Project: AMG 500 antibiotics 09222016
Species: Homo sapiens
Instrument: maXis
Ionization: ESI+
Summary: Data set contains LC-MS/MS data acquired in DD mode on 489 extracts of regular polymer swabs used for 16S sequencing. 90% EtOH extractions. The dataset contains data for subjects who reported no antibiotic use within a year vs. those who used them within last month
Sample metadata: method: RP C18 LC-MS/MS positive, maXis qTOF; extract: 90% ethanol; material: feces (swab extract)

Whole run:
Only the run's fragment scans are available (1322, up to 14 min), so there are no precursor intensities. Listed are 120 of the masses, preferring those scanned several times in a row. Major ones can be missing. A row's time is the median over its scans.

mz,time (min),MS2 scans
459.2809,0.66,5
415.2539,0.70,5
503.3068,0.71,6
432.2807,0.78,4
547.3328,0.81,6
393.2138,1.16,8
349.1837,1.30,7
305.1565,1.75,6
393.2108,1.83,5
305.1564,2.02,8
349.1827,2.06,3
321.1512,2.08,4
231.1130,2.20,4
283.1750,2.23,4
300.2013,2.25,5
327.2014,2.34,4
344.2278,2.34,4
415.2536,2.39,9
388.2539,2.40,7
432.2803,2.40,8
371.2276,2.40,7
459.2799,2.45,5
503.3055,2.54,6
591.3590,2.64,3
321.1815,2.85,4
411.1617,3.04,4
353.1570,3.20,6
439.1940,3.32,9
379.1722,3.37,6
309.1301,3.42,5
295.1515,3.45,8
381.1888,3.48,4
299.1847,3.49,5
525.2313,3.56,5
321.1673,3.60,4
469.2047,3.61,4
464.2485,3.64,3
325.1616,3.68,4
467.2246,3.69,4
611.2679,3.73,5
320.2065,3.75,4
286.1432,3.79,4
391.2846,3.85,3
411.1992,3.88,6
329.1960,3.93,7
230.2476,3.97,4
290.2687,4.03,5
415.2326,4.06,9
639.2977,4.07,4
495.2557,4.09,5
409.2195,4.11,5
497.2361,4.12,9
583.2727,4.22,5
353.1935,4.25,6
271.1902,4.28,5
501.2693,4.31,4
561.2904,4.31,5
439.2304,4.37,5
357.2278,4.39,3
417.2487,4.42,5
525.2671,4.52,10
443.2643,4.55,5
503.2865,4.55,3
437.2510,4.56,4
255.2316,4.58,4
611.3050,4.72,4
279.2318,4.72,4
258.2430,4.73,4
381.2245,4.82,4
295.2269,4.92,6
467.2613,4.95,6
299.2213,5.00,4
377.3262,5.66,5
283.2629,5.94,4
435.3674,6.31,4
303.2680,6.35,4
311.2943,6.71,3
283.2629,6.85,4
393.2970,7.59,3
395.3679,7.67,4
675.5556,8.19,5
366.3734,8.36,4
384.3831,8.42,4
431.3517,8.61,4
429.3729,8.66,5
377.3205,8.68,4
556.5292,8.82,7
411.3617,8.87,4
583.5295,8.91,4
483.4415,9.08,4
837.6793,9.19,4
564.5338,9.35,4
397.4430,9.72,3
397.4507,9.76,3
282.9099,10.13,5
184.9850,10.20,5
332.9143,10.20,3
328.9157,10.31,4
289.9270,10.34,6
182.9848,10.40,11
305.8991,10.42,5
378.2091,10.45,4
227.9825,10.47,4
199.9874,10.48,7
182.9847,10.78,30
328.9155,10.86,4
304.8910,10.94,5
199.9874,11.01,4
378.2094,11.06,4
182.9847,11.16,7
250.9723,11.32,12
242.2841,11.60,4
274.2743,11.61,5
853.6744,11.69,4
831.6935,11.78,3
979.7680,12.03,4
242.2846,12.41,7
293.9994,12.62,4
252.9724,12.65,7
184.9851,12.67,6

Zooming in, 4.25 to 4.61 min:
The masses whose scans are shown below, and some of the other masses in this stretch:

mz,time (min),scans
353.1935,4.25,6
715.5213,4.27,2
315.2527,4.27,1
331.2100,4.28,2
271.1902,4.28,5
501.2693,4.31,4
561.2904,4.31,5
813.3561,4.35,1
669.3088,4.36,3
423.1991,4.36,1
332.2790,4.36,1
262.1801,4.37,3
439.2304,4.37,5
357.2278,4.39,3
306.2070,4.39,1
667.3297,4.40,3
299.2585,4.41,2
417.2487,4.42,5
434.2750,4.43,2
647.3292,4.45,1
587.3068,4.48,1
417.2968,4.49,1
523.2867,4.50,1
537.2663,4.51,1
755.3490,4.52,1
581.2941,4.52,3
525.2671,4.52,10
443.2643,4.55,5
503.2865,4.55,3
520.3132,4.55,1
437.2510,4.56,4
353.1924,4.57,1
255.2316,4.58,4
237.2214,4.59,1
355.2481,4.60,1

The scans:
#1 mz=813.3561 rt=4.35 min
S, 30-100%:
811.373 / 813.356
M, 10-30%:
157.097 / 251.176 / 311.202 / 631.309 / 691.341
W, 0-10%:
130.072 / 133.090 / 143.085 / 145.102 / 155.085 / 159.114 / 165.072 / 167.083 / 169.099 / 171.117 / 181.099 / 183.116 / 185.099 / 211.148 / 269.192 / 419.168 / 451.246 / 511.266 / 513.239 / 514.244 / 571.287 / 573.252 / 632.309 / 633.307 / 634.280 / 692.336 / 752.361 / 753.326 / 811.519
Fragments with one fitting formula: 169.099 C13H13+, 155.085 C12H11+, 143.085 C11H11+.

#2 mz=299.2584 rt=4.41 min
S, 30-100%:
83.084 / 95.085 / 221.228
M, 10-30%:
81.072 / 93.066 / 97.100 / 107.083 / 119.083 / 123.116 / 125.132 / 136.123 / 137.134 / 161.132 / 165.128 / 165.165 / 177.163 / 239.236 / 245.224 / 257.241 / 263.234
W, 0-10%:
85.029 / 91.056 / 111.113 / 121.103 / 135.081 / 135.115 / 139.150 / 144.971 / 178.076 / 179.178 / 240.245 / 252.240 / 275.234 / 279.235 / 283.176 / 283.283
The ion is C18H35O3+.
Assigned peaks:
83.084: C6H11+
85.029: C4H5O2+
95.085: C7H11+
97.100: C7H13+
123.116: C9H15+ (loss of C9H20O3)
125.132: C9H17+ (loss of C9H18O3)
161.132: C12H17+
179.178: C13H23+ (loss of C5H12O3)
239.236: C16H31O+ (loss of C2H4O2)
263.234: C18H31O+ (loss of 2 H2O)

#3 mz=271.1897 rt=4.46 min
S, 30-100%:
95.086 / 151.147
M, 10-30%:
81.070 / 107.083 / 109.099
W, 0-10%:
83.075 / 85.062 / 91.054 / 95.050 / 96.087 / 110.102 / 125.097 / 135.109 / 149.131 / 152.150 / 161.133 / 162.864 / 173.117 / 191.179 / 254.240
Likely formula C15H26O4 ([M+H]+, ion C15H27O4+). This scan alone may not settle the call.
Assigned peaks:
81.070: C6H9+ (loss of C9H18O4)
91.054: C7H7+
95.086: C7H11+ (loss of C8H16O4)
149.131: C11H17+ (loss of C4H10O4)
151.147: C11H19+ (loss of C4H8O4)
173.117: C9H17O3+ (loss of C6H10O)

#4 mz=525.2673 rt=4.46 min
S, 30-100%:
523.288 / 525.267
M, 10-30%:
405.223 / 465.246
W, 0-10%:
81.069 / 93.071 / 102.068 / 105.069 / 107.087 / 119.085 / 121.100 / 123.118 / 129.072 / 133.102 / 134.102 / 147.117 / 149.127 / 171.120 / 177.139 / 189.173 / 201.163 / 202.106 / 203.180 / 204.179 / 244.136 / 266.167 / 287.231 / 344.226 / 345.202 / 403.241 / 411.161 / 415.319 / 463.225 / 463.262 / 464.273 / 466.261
Fragments with one fitting formula: 149.127 C6H17N2O2+, 121.100 C9H13+, 119.085 C9H11+, 105.069 C8H9+, 81.069 C6H9+.

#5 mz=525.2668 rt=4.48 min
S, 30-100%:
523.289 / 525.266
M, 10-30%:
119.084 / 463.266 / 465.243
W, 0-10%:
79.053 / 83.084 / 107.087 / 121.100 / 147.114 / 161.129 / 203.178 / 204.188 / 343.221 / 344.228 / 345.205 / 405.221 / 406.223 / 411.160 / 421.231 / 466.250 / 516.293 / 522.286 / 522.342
The ion is C25H42NaO10+. This ion alone may not settle the call.

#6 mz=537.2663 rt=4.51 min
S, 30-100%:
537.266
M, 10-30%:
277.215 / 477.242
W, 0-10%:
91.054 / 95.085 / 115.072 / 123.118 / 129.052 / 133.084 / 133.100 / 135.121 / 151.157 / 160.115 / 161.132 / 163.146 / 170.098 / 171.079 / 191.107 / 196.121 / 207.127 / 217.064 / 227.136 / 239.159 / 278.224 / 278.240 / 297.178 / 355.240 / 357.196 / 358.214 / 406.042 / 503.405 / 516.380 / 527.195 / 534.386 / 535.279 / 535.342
Tentative composition C26H42NaO10+.

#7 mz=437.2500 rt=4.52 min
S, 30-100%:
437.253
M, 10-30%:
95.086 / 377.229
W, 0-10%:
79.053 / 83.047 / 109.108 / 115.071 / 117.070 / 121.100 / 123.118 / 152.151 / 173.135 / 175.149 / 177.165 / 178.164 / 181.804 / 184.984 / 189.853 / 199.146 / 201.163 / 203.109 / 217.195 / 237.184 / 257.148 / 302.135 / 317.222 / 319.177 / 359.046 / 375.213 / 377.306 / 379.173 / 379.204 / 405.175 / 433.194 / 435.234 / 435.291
Fragments with one fitting formula: 121.100 C9H13+.

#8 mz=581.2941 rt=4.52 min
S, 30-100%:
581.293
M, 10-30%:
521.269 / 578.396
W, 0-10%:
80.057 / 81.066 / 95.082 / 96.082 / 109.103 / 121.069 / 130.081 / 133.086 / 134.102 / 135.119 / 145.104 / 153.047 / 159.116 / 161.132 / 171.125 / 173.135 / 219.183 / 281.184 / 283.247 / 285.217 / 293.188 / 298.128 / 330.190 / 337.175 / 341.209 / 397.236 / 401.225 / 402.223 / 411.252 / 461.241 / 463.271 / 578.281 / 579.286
Tentative composition C30H45O11+. This scan alone may not settle the call.

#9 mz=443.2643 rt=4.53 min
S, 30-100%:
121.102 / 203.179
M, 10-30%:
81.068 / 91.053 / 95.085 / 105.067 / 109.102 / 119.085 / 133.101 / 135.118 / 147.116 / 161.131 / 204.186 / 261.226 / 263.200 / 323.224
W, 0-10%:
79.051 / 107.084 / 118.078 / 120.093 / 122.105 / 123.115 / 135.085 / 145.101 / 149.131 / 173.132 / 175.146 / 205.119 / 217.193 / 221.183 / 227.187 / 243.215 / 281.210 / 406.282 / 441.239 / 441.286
Tentative composition C23H39O8+. This scan alone may not settle the call.

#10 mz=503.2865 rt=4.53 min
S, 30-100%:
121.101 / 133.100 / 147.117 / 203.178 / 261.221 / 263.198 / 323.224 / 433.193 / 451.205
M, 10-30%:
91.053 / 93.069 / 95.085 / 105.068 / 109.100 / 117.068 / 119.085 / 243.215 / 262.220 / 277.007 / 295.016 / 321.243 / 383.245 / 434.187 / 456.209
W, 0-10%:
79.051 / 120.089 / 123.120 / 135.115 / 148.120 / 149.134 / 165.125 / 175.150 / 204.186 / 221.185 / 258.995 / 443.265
Fragments with one fitting formula: 147.117 C11H15+, 135.115 C10H15+, 133.100 C10H13+, 119.085 C9H11+, 95.085 C7H11+, 93.069 C7H9+, 91.053 C7H7+. Often a marker: 91.053 (benzyl or tropylium); isomers are possible.

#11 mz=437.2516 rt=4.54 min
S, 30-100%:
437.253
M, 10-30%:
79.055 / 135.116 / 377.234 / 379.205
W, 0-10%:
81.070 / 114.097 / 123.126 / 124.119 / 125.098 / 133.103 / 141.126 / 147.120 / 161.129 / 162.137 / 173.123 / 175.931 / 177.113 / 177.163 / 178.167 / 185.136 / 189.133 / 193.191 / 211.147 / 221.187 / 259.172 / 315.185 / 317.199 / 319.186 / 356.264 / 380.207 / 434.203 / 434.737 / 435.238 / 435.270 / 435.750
Fragments with one fitting formula: 135.116 C10H15+, 81.070 C6H9+.

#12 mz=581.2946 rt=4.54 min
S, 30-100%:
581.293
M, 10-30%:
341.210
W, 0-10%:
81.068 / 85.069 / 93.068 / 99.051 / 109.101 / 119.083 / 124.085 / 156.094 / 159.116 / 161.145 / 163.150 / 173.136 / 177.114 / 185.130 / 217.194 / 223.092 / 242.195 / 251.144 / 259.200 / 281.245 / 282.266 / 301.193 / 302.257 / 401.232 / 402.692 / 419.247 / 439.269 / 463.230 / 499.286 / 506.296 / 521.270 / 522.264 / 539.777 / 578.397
Tentative composition C30H45O11+.

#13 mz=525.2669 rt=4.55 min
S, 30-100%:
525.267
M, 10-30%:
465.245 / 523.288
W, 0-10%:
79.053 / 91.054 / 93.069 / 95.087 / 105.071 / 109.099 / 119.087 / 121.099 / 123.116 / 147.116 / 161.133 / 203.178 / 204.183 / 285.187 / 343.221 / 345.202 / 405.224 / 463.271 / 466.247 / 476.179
Tentative composition C25H42NaO10+. This ion alone may not settle the call.

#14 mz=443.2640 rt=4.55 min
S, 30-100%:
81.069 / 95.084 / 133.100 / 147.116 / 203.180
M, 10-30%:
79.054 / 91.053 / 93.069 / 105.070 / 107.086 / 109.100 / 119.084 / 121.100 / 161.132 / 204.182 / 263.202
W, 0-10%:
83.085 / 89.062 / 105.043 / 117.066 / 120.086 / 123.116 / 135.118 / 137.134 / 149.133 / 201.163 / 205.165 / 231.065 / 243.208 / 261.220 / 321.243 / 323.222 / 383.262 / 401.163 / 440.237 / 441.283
Tentative composition C23H39O8+.
Assigned peaks:
79.054: C6H7+
81.069: C6H9+
83.085: C6H11+
91.053: C7H7+
93.069: C7H9+
95.084: C7H11+
105.070: C8H9+
107.086: C8H11+
109.100: C8H13+
119.084: C9H11+
121.100: C9H13+
123.116: C9H15+
133.100: C10H13+
147.116: C11H15+
161.132: C12H17+
201.163: C15H21+
243.208: C18H27+
261.220: C18H29O+ (loss of C5H10O7)
Structure candidates for C23H38O8 [M+H]+, most likely first:
Cochliobolin E, CC(=O)OCC1C2C(COC3OC(CO)C(O)C(O)C3O)=C(C)C1(C)CCC2C(C)C 11%
none of these 89%

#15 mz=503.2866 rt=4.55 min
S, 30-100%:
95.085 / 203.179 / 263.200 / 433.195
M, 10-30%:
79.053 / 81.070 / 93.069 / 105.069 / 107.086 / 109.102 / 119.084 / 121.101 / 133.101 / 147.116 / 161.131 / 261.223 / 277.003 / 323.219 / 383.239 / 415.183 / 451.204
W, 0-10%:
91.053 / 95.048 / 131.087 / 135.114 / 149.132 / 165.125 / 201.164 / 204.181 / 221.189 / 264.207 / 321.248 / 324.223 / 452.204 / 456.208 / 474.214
Fragments with one fitting formula: 149.132 C11H17+, 147.116 C11H15+, 121.101 C9H13+, 119.084 C9H11+, 105.069 C8H9+, 95.085 C7H11+, 93.069 C7H9+, 91.053 C7H7+, 81.070 C6H9+, 79.053 C6H7+.

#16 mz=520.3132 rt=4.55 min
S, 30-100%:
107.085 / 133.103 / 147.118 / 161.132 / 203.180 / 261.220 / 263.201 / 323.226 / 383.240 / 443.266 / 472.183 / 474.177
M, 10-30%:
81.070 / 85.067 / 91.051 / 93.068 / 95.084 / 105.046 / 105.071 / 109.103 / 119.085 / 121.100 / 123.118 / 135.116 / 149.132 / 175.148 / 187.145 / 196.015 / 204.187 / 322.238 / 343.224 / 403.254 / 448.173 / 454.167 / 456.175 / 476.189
Fragments with one fitting formula: 161.132 C12H17+, 149.132 C11H17+, 135.116 C10H15+, 121.100 C9H13+, 119.085 C9H11+, 107.085 C8H11+, 81.070 C6H9+.

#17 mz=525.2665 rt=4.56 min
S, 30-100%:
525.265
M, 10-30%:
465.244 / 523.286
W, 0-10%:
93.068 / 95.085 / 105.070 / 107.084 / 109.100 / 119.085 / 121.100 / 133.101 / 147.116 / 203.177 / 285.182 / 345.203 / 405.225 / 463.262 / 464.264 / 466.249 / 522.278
The ion is C25H42NaO10+. This ion alone may not settle the call.

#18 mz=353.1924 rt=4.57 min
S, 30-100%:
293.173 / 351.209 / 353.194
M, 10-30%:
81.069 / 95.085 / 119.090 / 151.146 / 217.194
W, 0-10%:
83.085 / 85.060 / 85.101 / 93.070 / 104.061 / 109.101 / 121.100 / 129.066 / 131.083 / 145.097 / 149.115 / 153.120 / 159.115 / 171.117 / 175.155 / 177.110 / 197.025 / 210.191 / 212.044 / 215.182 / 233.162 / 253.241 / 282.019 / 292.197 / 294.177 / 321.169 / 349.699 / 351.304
Fragments with one fitting formula: 159.115 C12H15+, 145.097 C6H13N2O2+, 121.100 C9H13+, 95.085 C7H11+, 93.070 C7H9+, 85.101 C6H13+, 83.085 C6H11+, 81.069 C6H9+.

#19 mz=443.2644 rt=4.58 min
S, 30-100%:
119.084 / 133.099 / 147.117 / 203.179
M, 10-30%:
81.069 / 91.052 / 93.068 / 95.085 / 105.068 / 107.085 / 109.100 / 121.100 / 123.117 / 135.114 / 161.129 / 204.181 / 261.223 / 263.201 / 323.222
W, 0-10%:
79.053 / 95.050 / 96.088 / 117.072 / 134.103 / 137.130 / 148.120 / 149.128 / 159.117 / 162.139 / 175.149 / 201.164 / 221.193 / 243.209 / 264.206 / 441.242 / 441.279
Tentative composition C23H39O8+.
Assigned peaks:
79.053: C6H7+
81.069: C6H9+
95.085: C7H11+
107.085: C8H11+
109.100: C8H13+
119.084: C9H11+
121.100: C9H13+
123.117: C9H15+
147.117: C11H15+
159.117: C12H15+
203.179: C15H23+
243.209: C18H27+
Structure candidates for C23H38O8 [M+H]+, most likely first:
Cochliobolin E, CC(=O)OCC1C2C(COC3OC(CO)C(O)C(O)C3O)=C(C)C1(C)CCC2C(C)C 11%
none of these 89%

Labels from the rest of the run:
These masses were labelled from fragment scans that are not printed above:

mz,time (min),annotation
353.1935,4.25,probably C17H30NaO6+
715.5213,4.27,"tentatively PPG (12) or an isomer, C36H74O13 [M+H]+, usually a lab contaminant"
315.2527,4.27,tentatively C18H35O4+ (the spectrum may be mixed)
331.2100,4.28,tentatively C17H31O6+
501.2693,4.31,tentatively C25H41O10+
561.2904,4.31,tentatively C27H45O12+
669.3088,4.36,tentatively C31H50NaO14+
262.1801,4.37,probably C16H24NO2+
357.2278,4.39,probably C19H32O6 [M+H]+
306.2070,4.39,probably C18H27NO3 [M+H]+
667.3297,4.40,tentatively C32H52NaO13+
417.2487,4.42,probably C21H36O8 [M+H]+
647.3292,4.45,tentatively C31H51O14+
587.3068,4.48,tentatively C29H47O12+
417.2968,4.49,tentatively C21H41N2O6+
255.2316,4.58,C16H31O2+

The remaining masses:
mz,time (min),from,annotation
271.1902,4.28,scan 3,probably C15H26O4 [M+H]+
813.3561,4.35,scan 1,unknown
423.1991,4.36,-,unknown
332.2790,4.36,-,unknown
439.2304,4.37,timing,probably [M+Na]+ of the molecule that gives 417.2487 (C21H36O8)
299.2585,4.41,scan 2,C18H35O3+
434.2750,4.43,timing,probably [M+NH4]+ of the molecule that gives 417.2487 (C21H36O8)
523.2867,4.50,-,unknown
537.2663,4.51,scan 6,tentatively C26H42NaO10+
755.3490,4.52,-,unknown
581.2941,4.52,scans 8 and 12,tentatively C30H45O11+
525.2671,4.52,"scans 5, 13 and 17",probably C25H42NaO10+
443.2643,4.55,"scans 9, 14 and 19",tentatively C23H39O8+
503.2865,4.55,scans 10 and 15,unknown
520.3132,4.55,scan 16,unknown
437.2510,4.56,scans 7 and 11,unknown
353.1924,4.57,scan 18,unknown
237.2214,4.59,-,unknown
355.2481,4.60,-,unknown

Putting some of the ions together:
- At 4.42 min, 3 masses probably come from one molecule, C21H36O8: 417.2487 [M+H]+, 439.2304 [M+Na]+ and 434.2750 [M+NH4]+.